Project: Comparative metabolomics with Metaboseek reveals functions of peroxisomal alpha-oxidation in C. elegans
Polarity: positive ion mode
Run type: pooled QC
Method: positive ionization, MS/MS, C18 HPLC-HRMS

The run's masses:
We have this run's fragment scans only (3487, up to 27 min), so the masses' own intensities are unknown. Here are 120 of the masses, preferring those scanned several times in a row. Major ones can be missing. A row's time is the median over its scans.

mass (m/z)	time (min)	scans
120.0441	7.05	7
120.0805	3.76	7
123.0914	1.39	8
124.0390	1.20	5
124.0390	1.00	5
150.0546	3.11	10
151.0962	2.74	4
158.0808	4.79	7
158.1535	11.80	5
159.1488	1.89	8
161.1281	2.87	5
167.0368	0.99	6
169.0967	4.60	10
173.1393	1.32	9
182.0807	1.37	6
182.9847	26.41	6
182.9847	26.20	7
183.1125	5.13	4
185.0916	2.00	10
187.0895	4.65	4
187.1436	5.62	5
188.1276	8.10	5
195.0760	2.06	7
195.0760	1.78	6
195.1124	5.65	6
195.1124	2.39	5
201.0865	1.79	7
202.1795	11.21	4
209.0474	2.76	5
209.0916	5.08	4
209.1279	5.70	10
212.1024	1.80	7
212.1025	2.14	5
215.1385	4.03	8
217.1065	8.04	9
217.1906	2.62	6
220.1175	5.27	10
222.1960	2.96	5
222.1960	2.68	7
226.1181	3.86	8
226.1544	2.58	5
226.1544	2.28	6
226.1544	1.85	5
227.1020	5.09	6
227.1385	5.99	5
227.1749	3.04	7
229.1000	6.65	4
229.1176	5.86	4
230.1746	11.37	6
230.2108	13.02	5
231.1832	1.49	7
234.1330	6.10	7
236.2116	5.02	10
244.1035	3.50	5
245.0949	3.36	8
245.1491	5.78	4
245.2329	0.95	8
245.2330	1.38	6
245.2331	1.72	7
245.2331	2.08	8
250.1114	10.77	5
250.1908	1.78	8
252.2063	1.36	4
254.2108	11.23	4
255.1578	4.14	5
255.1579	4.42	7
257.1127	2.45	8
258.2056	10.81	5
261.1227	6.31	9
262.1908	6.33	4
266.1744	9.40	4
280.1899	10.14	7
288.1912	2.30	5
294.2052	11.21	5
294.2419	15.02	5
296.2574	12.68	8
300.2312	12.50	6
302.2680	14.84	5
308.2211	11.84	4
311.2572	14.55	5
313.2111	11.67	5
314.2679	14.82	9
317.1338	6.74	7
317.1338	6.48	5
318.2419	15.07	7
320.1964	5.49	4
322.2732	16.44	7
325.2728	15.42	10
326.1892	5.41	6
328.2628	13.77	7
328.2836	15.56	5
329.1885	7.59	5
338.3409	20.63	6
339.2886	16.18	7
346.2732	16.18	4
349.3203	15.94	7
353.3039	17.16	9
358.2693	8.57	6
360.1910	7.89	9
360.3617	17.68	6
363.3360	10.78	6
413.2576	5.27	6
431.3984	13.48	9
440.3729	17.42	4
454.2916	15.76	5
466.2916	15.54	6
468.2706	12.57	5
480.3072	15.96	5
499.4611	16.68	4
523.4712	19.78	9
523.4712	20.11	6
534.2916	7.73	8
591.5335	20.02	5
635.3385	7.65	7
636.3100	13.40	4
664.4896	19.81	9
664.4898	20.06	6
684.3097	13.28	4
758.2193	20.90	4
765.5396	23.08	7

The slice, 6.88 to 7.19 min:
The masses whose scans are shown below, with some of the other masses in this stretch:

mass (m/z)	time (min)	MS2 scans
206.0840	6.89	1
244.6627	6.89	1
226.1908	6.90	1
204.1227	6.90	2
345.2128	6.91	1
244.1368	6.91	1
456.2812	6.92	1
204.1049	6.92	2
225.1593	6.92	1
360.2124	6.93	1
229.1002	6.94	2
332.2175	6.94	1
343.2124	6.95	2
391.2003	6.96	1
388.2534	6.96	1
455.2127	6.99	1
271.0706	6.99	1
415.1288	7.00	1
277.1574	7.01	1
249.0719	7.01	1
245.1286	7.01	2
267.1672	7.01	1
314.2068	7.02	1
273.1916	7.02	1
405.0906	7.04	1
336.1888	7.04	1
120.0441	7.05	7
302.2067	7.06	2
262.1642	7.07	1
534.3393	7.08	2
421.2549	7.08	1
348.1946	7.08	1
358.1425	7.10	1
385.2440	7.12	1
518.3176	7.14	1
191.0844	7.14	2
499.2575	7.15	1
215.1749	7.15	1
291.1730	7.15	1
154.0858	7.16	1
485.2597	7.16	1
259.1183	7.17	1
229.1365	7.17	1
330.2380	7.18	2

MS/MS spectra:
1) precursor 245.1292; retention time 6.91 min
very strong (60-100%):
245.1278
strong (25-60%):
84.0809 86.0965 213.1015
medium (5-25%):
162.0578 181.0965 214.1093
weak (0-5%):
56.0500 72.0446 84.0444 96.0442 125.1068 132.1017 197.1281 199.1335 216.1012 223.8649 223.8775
C14H17N2O2+; most likely C14H16N2O2 as [M+H]+. No structure assigned.
Peak assignments:
- 245.1278 = precursor
- 216.1012 = C13H14NO2+ loss of CH3N
- 214.1093 = C13H14N2O+•
- 213.1015 = C13H13N2O+ loss of CH4O
- 181.0965 = C9H13N2O2+ loss of C5H4
- 125.1068 = C7H13N2+
- 86.0965 = C5H12N+
- 84.0809 = C5H10N+
- 84.0444 = C4H6NO+
- 72.0446 = C3H6NO+
- 56.0500 = C3H6N+

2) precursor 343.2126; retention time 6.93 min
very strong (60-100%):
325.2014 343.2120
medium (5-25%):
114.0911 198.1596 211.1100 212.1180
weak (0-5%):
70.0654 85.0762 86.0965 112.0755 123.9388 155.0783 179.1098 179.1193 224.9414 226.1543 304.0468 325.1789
Ion formula probably C19H27N4O2+.
Ranked candidates for C19H26N4O2 [M+H]+:
- 0.11 CC(=O)NCCCCN1CCCN=C1C(O)c1c[nH]c2ccccc12 (in silico)
- 0.89 not listed
Peak assignments:
- 343.2120 = precursor
- 325.2014 = C19H25N4O+ loss of H2O
- 212.1180 = C13H14N3+
- 211.1100 = C13H13N3+•
- 198.1596 = C10H20N3O+
- 114.0911 = C6H12NO+

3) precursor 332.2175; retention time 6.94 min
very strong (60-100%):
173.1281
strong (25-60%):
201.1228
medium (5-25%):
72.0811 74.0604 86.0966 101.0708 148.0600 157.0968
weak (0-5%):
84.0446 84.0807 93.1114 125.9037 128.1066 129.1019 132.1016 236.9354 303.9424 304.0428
C15H30N3O5+; most likely C15H29N3O5 as [M+H]+. No structure assigned. Likely class: Carboxylic acids and derivatives.
Ranked candidates for C15H29N3O5 [M+H]+:
- 0.21 Thr-Val-Leu, CC(C)CC(NC(=O)C(NC(=O)C(N)C(C)O)C(C)C)C(=O)O
- 0.09 Thr-Val-Ile, CCC(C)C(NC(=O)C(NC(=O)C(N)C(C)O)C(C)C)C(=O)O
- 0.70 not listed
Peak assignments:
- 201.1228 = C9H17N2O3+
- 173.1281 = C8H17N2O2+
- 157.0968 = C7H13N2O2+
- 148.0600 = C5H10NO4+
- 101.0708 = C4H9N2O+
- 86.0966 = C5H12N+
- 74.0604 = C3H8NO+
- 72.0811 = C4H10N+

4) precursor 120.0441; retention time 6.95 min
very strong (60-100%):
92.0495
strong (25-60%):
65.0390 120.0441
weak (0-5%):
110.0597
Best structure, with high confidence: 2-Aminobenzoic acid, Nc1ccccc1C(=O)O (C7H7NO2, [M+H-H2O]+).
Ranked candidates for C7H7NO2 [M+H-H2O]+:
- 0.95 2-Aminobenzoic acid, Nc1ccccc1C(=O)O
- 0.05 not listed
Peak assignments:
- 120.0441 = precursor
- 92.0495 = C6H6N+ loss of CO
- 65.0390 = C5H5+ loss of C2HNO

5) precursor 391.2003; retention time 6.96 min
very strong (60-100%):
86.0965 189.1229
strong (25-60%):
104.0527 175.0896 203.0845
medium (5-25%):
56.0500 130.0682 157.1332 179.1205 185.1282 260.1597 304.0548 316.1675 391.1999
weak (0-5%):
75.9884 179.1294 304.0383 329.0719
C16H31N4O5S+; most likely C16H30N4O5S as [M+H]+. No structure assigned.
Ranked candidates for C16H30N4O5S [M+H]+:
- 0.11 CSCCC(N)C(=O)NC(C)C(=O)NC(CC(C)C)C(=O)NCC(=O)O (in silico)
- 0.89 not listed
Peak assignments:
- 391.1999 = precursor
- 316.1675 = C14H26N3O3S+ loss of C2H5NO2
- 260.1597 = C11H22N3O4+
- 189.1229 = C8H17N2O3+
- 185.1282 = C9H17N2O2+
- 179.1294 = C9H15N4+
- 179.1205 = C7H19N2OS+
- 175.0896 = C7H15N2OS+
- 157.1332 = C8H17N2O+
- 130.0682 = C6H12NS+
- 104.0527 = C4H10NS+
- 86.0965 = C5H12N+
- 56.0500 = C3H6N+

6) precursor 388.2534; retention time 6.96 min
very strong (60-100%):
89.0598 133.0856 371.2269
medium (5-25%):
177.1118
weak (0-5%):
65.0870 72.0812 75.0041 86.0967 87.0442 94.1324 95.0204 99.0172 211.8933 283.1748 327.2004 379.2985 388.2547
Best structure, with high confidence: Octaethylene glycol, OCCOCCOCCOCCOCCOCCOCCOCCO (C16H34O9, [M+NH4]+). Likely class: Organooxygen compounds.
Ranked candidates for C16H34O9 [M+NH4]+:
- 0.92 Octaethylene glycol, OCCOCCOCCOCCOCCOCCOCCOCCO
- 0.08 not listed
Peak assignments:
- 388.2547 = precursor
- 371.2269 = C16H35O9+ loss of NH3
- 177.1118 = C8H17O4+ (piece *CCOCCOCCOCCO)
- 133.0856 = C6H13O3+ (piece *CCOCCOCCO)
- 89.0598 = C4H9O2+ (piece *CCOCCO)

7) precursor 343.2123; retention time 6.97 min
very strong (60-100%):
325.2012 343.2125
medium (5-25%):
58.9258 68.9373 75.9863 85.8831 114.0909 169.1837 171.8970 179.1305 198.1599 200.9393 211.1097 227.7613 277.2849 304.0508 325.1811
Mass differences fit H2O to 325.2012. Candidate ion formulas, none certain: C19H27N4O2+, score 0.73. If right, neutral C19H26N4O2, [M+H]+. Assuming C19H27N4O2+: fragment formulas: 325.2012 C19H25N4O+, 198.1599 C10H20N3O+, 114.0909 C6H12NO+. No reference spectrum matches.

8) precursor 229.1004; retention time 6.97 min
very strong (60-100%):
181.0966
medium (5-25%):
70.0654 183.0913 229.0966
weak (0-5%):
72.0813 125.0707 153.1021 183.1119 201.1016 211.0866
Tentatively cyclo(methionylpropyl), CSCCC1NC(=O)C2CCCN2C1=O or a related isomer (C10H16N2O2S, [M+H]+).
Peak assignments:
- 181.0966 = C9H13N2O2+ loss of CH4S
- 125.0707 = C6H9N2O+
- 70.0654 = C4H8N+

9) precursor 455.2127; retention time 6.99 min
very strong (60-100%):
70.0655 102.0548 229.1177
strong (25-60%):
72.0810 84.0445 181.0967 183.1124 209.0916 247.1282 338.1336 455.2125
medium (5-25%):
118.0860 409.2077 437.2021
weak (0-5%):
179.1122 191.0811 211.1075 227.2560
C20H31N4O8+; most likely C20H30N4O8 as [M+H]+. No structure assigned.
Ranked candidates for C20H32N4O9 [M+H-H2O]+:
- 0.10 CC(C)C(NC(=O)C(CCC(=O)O)NC(=O)C1CCCN1C(=O)C(N)CCC(=O)O)C(=O)O (in silico)
- 0.90 not listed
Peak assignments:
- 455.2125 = precursor
- 437.2021 = C20H29N4O7+ loss of H2O
- 409.2077 = C19H29N4O6+ loss of CH2O2
- 338.1336 = C15H20N3O6+
- 247.1282 = C10H19N2O5+
- 229.1177 = C10H17N2O4+
- 211.1075 = C10H15N2O3+
- 209.0916 = C10H13N2O3+
- 183.1124 = C9H15N2O2+
- 181.0967 = C9H13N2O2+
- 118.0860 = C5H12NO2+
- 102.0548 = C4H8NO2+
- 84.0445 = C4H6NO+
- 72.0810 = C4H10N+
- 70.0655 = C4H8N+

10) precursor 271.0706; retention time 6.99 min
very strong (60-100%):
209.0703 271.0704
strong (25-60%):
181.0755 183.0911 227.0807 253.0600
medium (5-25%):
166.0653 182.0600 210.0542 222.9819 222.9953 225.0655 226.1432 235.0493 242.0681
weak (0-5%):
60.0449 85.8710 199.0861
C14H11N2O4+; most likely C14H10N2O4 as [M+H]+. No structure assigned.
Ranked candidates for C14H10N2O4 [M+H]+:
- 0.18 5,10-dihydrophenazine-2,7-dicarboxylic acid, O=C(O)c1ccc2c(c1)Nc1ccc(C(=O)O)cc1N2
- 0.12 5,5a-dihydrophenazine-1,6-dicarboxylic acid, O=C(O)C1=CC=CC2=Nc3c(cccc3C(=O)O)NC12
- 0.06 10H-phenazine-1,5-dicarboxylic acid, O=C(O)c1cccc2c1Nc1ccccc1N2C(=O)O
- 0.03 1,10-phenanthroline-1,10-dicarboxylic acid, O=C(O)N1C=CC=c2ccc3c(c21)N(C(=O)O)C=CC=3
- 0.61 not listed
Peak assignments:
- 271.0704 = precursor
- 253.0600 = C14H9N2O3+ loss of H2O
- 242.0681 = C13H10N2O3+•
- 227.0807 = C13H11N2O2+ loss of CO2
- 225.0655 = C13H9N2O2+ loss of CH2O2
- 210.0542 = C13H8NO2+ loss of CH3NO2
- 209.0703 = C13H9N2O+ loss of CH2O3
- 199.0861 = C12H11N2O+ loss of C2O3
- 183.0911 = C12H11N2+ loss of C2O4
- 182.0600 = C12H8NO+ loss of C2H3NO3
- 181.0755 = C12H9N2+ loss of C2H2O4
- 166.0653 = C12H8N+

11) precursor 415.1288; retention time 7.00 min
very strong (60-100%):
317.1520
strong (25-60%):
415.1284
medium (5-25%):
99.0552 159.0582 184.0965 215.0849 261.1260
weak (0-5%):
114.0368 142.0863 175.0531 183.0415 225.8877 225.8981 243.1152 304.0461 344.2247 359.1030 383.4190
[M+H]+ of C14H27N2O8PS, probably CCC(=O)SCCNC(=O)CCNC(=O)C(O)C(C)(C)COP(=O)(O)O.
Ranked candidates for C14H27N2O8PS [M+H]+:
- 0.72 CCC(=O)SCCNC(=O)CCNC(=O)C(O)C(C)(C)COP(=O)(O)O
- 0.28 not listed
Peak assignments:
- 415.1284 = precursor
- 317.1520 = C14H25N2O4S+ (piece *CC(C)(C)C(O)C(=O)NCCC(=O)NCCSC(=O)CC)
- 261.1260 = C11H21N2O3S+
- 215.0849 = C9H15N2O2S+
- 184.0965 = C9H14NO3+
- 183.0415 = C5H12O5P+ (piece *C(O)C(C)(C)COP(=O)(O)O)
- 159.0582 = C6H11N2OS+
- 142.0863 = C7H12NO2+
- 99.0552 = C4H7N2O+

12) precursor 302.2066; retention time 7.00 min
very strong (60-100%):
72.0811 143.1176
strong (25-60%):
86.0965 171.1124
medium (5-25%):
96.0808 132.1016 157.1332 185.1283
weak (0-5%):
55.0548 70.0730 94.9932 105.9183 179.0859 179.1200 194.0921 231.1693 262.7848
C14H28N3O4+; most likely C14H27N3O4 as [M+H]+. No structure assigned.
Ranked candidates for C14H27N3O4 [M+H]+:
- 0.18 Ala-Val-Ile, CCC(C)C(NC(=O)C(NC(=O)C(C)N)C(C)C)C(=O)O
- 0.12 Ala-Val-Leu, CC(C)CC(NC(=O)C(NC(=O)C(C)N)C(C)C)C(=O)O
- 0.70 not listed
Peak assignments:
- 231.1693 = C11H23N2O3+ loss of C3H5NO
- 185.1283 = C9H17N2O2+
- 171.1124 = C8H15N2O2+
- 157.1332 = C8H17N2O+
- 143.1176 = C7H15N2O+
- 132.1016 = C6H14NO2+
- 96.0808 = C6H10N+
- 86.0965 = C5H12N+
- 72.0811 = C4H10N+

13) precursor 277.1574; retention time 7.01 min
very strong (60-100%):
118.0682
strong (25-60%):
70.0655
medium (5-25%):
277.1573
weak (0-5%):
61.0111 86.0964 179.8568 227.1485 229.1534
C12H25N2O3S+; most likely C12H24N2O3S as [M+H]+. No structure assigned. Likely class: Carboxylic acids and derivatives.
Peak assignments:
- 277.1573 = precursor
- 118.0682 = C5H12NS+
- 70.0655 = C4H8N+

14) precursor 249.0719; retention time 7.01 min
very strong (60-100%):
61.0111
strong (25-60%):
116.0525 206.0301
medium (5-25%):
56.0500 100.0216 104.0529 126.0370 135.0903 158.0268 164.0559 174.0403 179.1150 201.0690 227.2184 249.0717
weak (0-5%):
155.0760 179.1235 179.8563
C9H17N2O2S2+; most likely C9H16N2O2S2 as [M+H]+. No structure assigned.
Peak assignments:
- 249.0717 = precursor
- 206.0301 = C7H12NO2S2+ loss of C2H5N
- 201.0690 = C8H13N2O2S+ loss of CH4S
- 174.0403 = C7H12NS2+ loss of C2H5NO2
- 164.0559 = C6H14NS2+ loss of C3H3NO2
- 158.0268 = C6H8NO2S+ loss of C3H9NS
- 126.0370 = C6H8NS+
- 116.0525 = C5H10NS+
- 104.0529 = C4H10NS+
- 100.0216 = C4H6NS+
- 61.0111 = C2H5S+
- 56.0500 = C3H6N+

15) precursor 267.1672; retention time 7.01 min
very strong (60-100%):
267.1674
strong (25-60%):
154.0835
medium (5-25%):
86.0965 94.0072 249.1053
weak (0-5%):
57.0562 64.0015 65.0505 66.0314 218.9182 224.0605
Tentatively Leucylleucine, CC(C)CC(N)C(=O)NC(CC(C)C)C(=O)O or a related isomer (C12H24N2O3, [M+Na]+).
Peak assignments:
- 267.1674 = precursor
- 154.0835 = C6H13NNaO2+
- 86.0965 = C5H12N+
- 66.0314 = C2H5NNa+

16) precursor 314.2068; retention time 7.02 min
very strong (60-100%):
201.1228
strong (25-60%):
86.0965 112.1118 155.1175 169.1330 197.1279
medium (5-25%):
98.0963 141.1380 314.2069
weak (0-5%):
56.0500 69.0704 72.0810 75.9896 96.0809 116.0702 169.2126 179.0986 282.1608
C15H28N3O4+; most likely C15H27N3O4 as [M+H]+. No structure assigned.
Peak assignments:
- 314.2069 = precursor
- 201.1228 = C9H17N2O3+
- 197.1279 = C10H17N2O2+
- 169.1330 = C9H17N2O+
- 155.1175 = C8H15N2O+
- 141.1380 = C8H17N2+
- 112.1118 = C7H14N+
- 98.0963 = C6H12N+
- 86.0965 = C5H12N+
- 56.0500 = C3H6N+

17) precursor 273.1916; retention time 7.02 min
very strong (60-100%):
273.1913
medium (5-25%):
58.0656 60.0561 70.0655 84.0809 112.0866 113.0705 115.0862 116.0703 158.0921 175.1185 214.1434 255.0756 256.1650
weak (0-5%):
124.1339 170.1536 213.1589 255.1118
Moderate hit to Arg-C6:0, CCCCCC(=O)NC(CCCNC(=N)N)C(=O)O; C12H24N4O3 as [M+H]+. The formula is firmer than the structure.
Peak assignments:
- 273.1913 = precursor
- 256.1650 = C12H22N3O3+ loss of NH3
- 214.1434 = C11H20NO3+ loss of CH5N3
- 213.1589 = C11H21N2O2+ loss of CH4N2O
- 175.1185 = C6H15N4O2+ loss of C6H10O
- 170.1536 = C10H20NO+
- 158.0921 = C6H12N3O2+
- 116.0703 = C5H10NO2+
- 115.0862 = C5H11N2O+
- 113.0705 = C5H9N2O+
- 112.0866 = C5H10N3+
- 84.0809 = C5H10N+

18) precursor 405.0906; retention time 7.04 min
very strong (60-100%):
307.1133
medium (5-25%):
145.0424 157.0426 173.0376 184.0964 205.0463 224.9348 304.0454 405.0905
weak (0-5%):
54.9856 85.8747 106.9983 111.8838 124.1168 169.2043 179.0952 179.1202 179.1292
[M+H]+ of C12H25N2O7PS2, probably CSSCCNC(=O)CCNC(=O)C(O)C(C)(C)COP(=O)(O)O.
Ranked candidates for C12H25N2O7PS2 [M+H]+:
- 0.71 CSSCCNC(=O)CCNC(=O)C(O)C(C)(C)COP(=O)(O)O
- 0.29 not listed
Peak assignments:
- 405.0905 = precursor
- 307.1133 = C12H23N2O3S2+ (piece *CC(C)(C)C(O)C(=O)NCCC(=O)NCCSSC)
- 184.0964 = C9H14NO3+
- 179.1202 = C7H19N2OS+
- 173.0376 = C6H9N2O2S+
- 157.0426 = C6H9N2OS+
- 145.0424 = C5H9N2OS+
- 106.9983 = C3H7S2+

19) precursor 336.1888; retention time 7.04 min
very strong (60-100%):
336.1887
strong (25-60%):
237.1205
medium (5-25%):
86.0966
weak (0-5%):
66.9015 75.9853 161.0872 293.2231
Appears at about the same time as scan 16, and the two masses fit one molecule, C15H27N3O4, as [M+H]+ there and [M+Na]+ here. The ion is then C15H27N3NaO4+.
Ranked candidates for C15H27N3O4 [M+Na]+:
- 0.20 Pro-Val-Val, CC(C)C(NC(=O)C(NC(=O)C1CCCN1)C(C)C)C(=O)O
- 0.80 not listed
Peak assignments:
- 336.1887 = precursor
- 237.1205 = C10H18N2NaO3+ loss of C5H9NO
- 86.0966 = C5H12N+

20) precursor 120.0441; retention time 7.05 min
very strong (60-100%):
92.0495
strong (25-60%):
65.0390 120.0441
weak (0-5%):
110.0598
Best structure, with high confidence: 2-Aminobenzoic acid, Nc1ccccc1C(=O)O (C7H7NO2, [M+H-H2O]+).
Ranked candidates for C7H7NO2 [M+H-H2O]+:
- 0.95 2-Aminobenzoic acid, Nc1ccccc1C(=O)O
- 0.05 not listed
Peak assignments:
- 120.0441 = precursor
- 92.0495 = C6H6N+ loss of CO
- 65.0390 = C5H5+ loss of C2HNO

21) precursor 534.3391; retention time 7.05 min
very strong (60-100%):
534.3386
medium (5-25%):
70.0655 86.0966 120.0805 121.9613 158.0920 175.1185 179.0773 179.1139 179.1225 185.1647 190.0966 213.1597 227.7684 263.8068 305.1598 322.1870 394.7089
Small ions: 158.0920 C6H12N3O2+, 120.0805 C8H10N+, 86.0966 C5H12N+, 70.0655 C4H8N+. Commonly read as 120.0805 (phenylalanine immonium), 86.0966 (leucine or isoleucine immonium), 70.0655 (proline immonium), though other structures fit. Formula: undetermined. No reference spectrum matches.

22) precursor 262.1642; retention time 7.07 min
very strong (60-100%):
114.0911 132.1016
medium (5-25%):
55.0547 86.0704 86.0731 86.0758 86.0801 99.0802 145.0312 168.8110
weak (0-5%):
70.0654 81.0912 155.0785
C12H24NO5+; most likely C12H23NO5 as [M+H]+. No structure assigned.
Ranked candidates for C12H23NO5 [M+H]+:
- 0.13 6-[(2,4-dihydroxy-3,3-dimethylbutanoyl)amino]hexanoic acid, CC(C)(CO)C(O)C(=O)NCCCCCC(=O)O
- 0.87 not listed
Peak assignments:
- 132.1016 = C6H14NO2+
- 114.0911 = C6H12NO+
- 99.0802 = C6H11O+
- 70.0654 = C4H8N+
- 55.0547 = C4H7+

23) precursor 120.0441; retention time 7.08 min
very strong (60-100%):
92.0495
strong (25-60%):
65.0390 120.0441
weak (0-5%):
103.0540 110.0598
Best structure, with high confidence: 2-Aminobenzoic acid, Nc1ccccc1C(=O)O (C7H7NO2, [M+H-H2O]+).
Ranked candidates for C7H7NO2 [M+H-H2O]+:
- 0.95 2-Aminobenzoic acid, Nc1ccccc1C(=O)O
- 0.05 not listed
Peak assignments:
- 120.0441 = precursor
- 92.0495 = C6H6N+ loss of CO
- 65.0390 = C5H5+ loss of C2HNO

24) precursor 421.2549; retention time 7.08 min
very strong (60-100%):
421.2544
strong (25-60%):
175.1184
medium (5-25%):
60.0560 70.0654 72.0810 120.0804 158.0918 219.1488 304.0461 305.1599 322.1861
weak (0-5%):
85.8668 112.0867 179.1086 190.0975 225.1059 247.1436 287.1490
Tentatively Val-Phe-Arg, CC(C)C(N)C(=O)NC(Cc1ccccc1)C(=O)NC(CCCN=C(N)N)C(=O)O or a related isomer (C20H32N6O4, [M+H]+). Likely class: Polypeptides.
Peak assignments:
- 421.2544 = precursor
- 322.1861 = C15H24N5O3+ loss of C5H9NO
- 305.1599 = C15H21N4O3+
- 287.1490 = C15H19N4O2+
- 247.1436 = C14H19N2O2+
- 219.1488 = C13H19N2O+
- 190.0975 = C10H12N3O+
- 175.1184 = C6H15N4O2+
- 158.0918 = C6H12N3O2+
- 120.0804 = C8H10N+
- 112.0867 = C5H10N3+
- 72.0810 = C4H10N+
- 70.0654 = C4H8N+

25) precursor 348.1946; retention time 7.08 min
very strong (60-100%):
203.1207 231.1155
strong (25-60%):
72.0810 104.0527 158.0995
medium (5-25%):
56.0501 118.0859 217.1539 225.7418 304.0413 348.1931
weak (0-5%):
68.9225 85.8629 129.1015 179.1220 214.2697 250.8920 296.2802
Tentatively Met-Val-Val, CSCCC(N)C(=O)NC(C(=O)NC(C(=O)O)C(C)C)C(C)C or a related isomer (C15H29N3O4S, [M+H]+). Likely class: Carboxylic acids and derivatives.
Peak assignments:
- 348.1931 = precursor
- 231.1155 = C10H19N2O2S+
- 217.1539 = C10H21N2O3+
- 203.1207 = C9H19N2OS+
- 158.0995 = C8H16NS+
- 118.0859 = C5H12NO2+
- 104.0527 = C4H10NS+
- 72.0810 = C4H10N+
- 56.0501 = C3H6N+

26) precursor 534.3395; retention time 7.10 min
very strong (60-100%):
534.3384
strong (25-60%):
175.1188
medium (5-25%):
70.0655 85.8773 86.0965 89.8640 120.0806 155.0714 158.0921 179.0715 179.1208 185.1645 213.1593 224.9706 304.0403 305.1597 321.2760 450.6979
Small ions: 158.0921 C6H12N3O2+, 120.0806 C8H10N+, 86.0965 C5H12N+. Commonly read as 120.0806 (phenylalanine immonium), 86.0965 (leucine or isoleucine immonium), though other structures fit. Formula: undetermined. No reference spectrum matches.

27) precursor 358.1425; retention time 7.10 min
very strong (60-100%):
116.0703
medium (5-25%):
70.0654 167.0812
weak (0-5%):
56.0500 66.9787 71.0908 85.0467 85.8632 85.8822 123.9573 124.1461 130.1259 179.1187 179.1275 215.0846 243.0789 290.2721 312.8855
C15H24N3O5S+; most likely C15H23N3O5S as [M+H]+. No structure assigned.
Ranked candidates:
- 0.20 CSCCC(NC(=O)C1CCC(=O)N1)C(=O)N1CCCC1C(=O)O as [M+H]+ (in silico)
- 0.05 Glu-Met-Pro, CSCCC(NC(=O)C(N)CCC(=O)O)C(=O)N1CCCC1C(=O)O as [M+H-H2O]+
- 0.75 not listed
Peak assignments:
- 215.0846 = C9H15N2O2S+
- 167.0812 = C8H11N2O2+
- 116.0703 = C5H10NO2+
- 70.0654 = C4H8N+

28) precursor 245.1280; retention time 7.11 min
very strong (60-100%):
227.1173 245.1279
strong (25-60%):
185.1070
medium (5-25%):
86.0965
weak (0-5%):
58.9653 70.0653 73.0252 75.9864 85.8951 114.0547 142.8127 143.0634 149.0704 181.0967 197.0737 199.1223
C14H17N2O2+; most likely C14H16N2O2 as [M+H]+. No structure assigned.
Ranked candidates for C14H16N2O2 [M+H]+:
- 0.05 3-[2-(2-phenylethyl)-1H-imidazol-5-yl]propanoic acid, O=C(O)CCc1cnc(CCc2ccccc2)[nH]1
- 0.05 3-(4-benzyl-5-methyl-1H-imidazol-2-yl)propanoic acid, Cc1[nH]c(CCC(=O)O)nc1Cc1ccccc1
- 0.90 not listed
Peak assignments:
- 245.1279 = precursor
- 227.1173 = C14H15N2O+ loss of H2O
- 185.1070 = C12H13N2+ loss of C2H4O2
- 86.0965 = C5H12N+

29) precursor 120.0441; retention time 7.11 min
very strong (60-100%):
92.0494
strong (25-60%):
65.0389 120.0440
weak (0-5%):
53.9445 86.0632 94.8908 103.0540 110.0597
Composition C7H6NO+; not identified further.
Peak assignments:
- 120.0440 = precursor
- 92.0494 = C6H6N+ loss of CO
- 65.0389 = C5H5+ loss of C2HNO

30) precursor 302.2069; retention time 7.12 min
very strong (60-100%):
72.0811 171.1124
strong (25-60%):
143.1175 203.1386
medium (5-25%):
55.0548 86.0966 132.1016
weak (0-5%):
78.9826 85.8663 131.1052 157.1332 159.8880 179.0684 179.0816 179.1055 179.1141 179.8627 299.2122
C14H28N3O4+; most likely C14H27N3O4 as [M+H]+. No structure assigned.
Ranked candidates for C14H27N3O4 [M+H]+:
- 0.17 Ala-Val-Ile, CCC(C)C(NC(=O)C(NC(=O)C(C)N)C(C)C)C(=O)O
- 0.12 Ala-Val-Leu, CC(C)CC(NC(=O)C(NC(=O)C(C)N)C(C)C)C(=O)O
- 0.71 not listed
Peak assignments:
- 203.1386 = C9H19N2O3+ loss of C5H9NO
- 171.1124 = C8H15N2O2+
- 143.1175 = C7H15N2O+
- 132.1016 = C6H14NO2+
- 86.0966 = C5H12N+
- 72.0811 = C4H10N+
- 55.0548 = C4H7+

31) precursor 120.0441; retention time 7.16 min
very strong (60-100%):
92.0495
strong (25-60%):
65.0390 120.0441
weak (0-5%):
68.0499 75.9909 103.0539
C7H6NO+; most likely C7H5NO as [M+H]+. No structure assigned.
Ranked candidates for C7H5NO [M+H]+:
- 0.48 2-Hydroxybenzonitrile, N#Cc1ccccc1O
- 0.21 4-Hydroxybenzonitrile, N#Cc1ccc(O)cc1
- 0.04 Anthranil, c1ccc2nocc2c1
- 0.27 not listed
Peak assignments:
- 120.0441 = precursor
- 92.0495 = C6H6N+ loss of CO
- 65.0390 = C5H5+ loss of C2HNO

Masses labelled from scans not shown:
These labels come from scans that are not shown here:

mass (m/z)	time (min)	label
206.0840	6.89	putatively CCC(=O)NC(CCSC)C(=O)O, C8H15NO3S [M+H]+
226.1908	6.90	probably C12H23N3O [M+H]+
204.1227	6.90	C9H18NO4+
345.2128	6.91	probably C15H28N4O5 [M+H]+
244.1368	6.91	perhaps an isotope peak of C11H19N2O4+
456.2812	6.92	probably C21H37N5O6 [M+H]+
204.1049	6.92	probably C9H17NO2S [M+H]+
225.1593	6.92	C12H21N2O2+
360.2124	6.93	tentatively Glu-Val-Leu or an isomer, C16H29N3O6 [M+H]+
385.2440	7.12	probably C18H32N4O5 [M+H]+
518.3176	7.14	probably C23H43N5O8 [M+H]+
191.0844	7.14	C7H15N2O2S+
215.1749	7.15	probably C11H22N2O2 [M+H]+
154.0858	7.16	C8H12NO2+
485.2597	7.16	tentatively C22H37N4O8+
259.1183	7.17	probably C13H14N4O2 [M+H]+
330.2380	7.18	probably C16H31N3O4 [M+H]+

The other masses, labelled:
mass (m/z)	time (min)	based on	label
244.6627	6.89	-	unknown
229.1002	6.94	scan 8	tentatively cyclo(methionylpropyl) or an isomer, C10H16N2O2S [M+H]+
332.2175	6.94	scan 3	probably C15H29N3O5 [M+H]+
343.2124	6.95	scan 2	tentatively C19H27N4O2+
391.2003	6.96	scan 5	probably C16H30N4O5S [M+H]+
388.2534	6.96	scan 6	Octaethylene glycol, C16H34O9 [M+NH4]+, usually a lab contaminant
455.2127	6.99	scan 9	probably C20H30N4O8 [M+H]+
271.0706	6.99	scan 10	probably C14H10N2O4 [M+H]+
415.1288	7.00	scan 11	likely CCC(=O)SCCNC(=O)CCNC(=O)C(O)C(C)(C)COP(=O)(O)O, C14H27N2O8PS [M+H]+
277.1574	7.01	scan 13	probably C12H24N2O3S [M+H]+
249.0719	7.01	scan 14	probably C9H16N2O2S2 [M+H]+
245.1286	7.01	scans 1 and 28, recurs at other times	probably C14H16N2O2 [M+H]+ (perhaps background, or a peak's tail)
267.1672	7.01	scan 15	tentatively Leucylleucine or an isomer, C12H24N2O3 [M+Na]+
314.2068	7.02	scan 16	probably C15H27N3O4 [M+H]+
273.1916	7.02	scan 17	tentatively Arg-C6:0 or an isomer, C12H24N4O3 [M+H]+
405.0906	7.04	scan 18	likely CSSCCNC(=O)CCNC(=O)C(O)C(C)(C)COP(=O)(O)O, C12H25N2O7PS2 [M+H]+
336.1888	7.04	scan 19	tentatively C15H27N3NaO4+
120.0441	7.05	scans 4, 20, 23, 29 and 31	2-Aminobenzoic acid, C7H7NO2 [M+H-H2O]+
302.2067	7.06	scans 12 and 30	probably C14H27N3O4 [M+H]+
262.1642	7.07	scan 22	probably C12H23NO5 [M+H]+
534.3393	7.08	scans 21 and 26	unknown
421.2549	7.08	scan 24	tentatively Val-Phe-Arg or an isomer, C20H32N6O4 [M+H]+
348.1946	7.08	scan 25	tentatively Met-Val-Val or an isomer, C15H29N3O4S [M+H]+
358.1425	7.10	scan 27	probably C15H23N3O5S [M+H]+
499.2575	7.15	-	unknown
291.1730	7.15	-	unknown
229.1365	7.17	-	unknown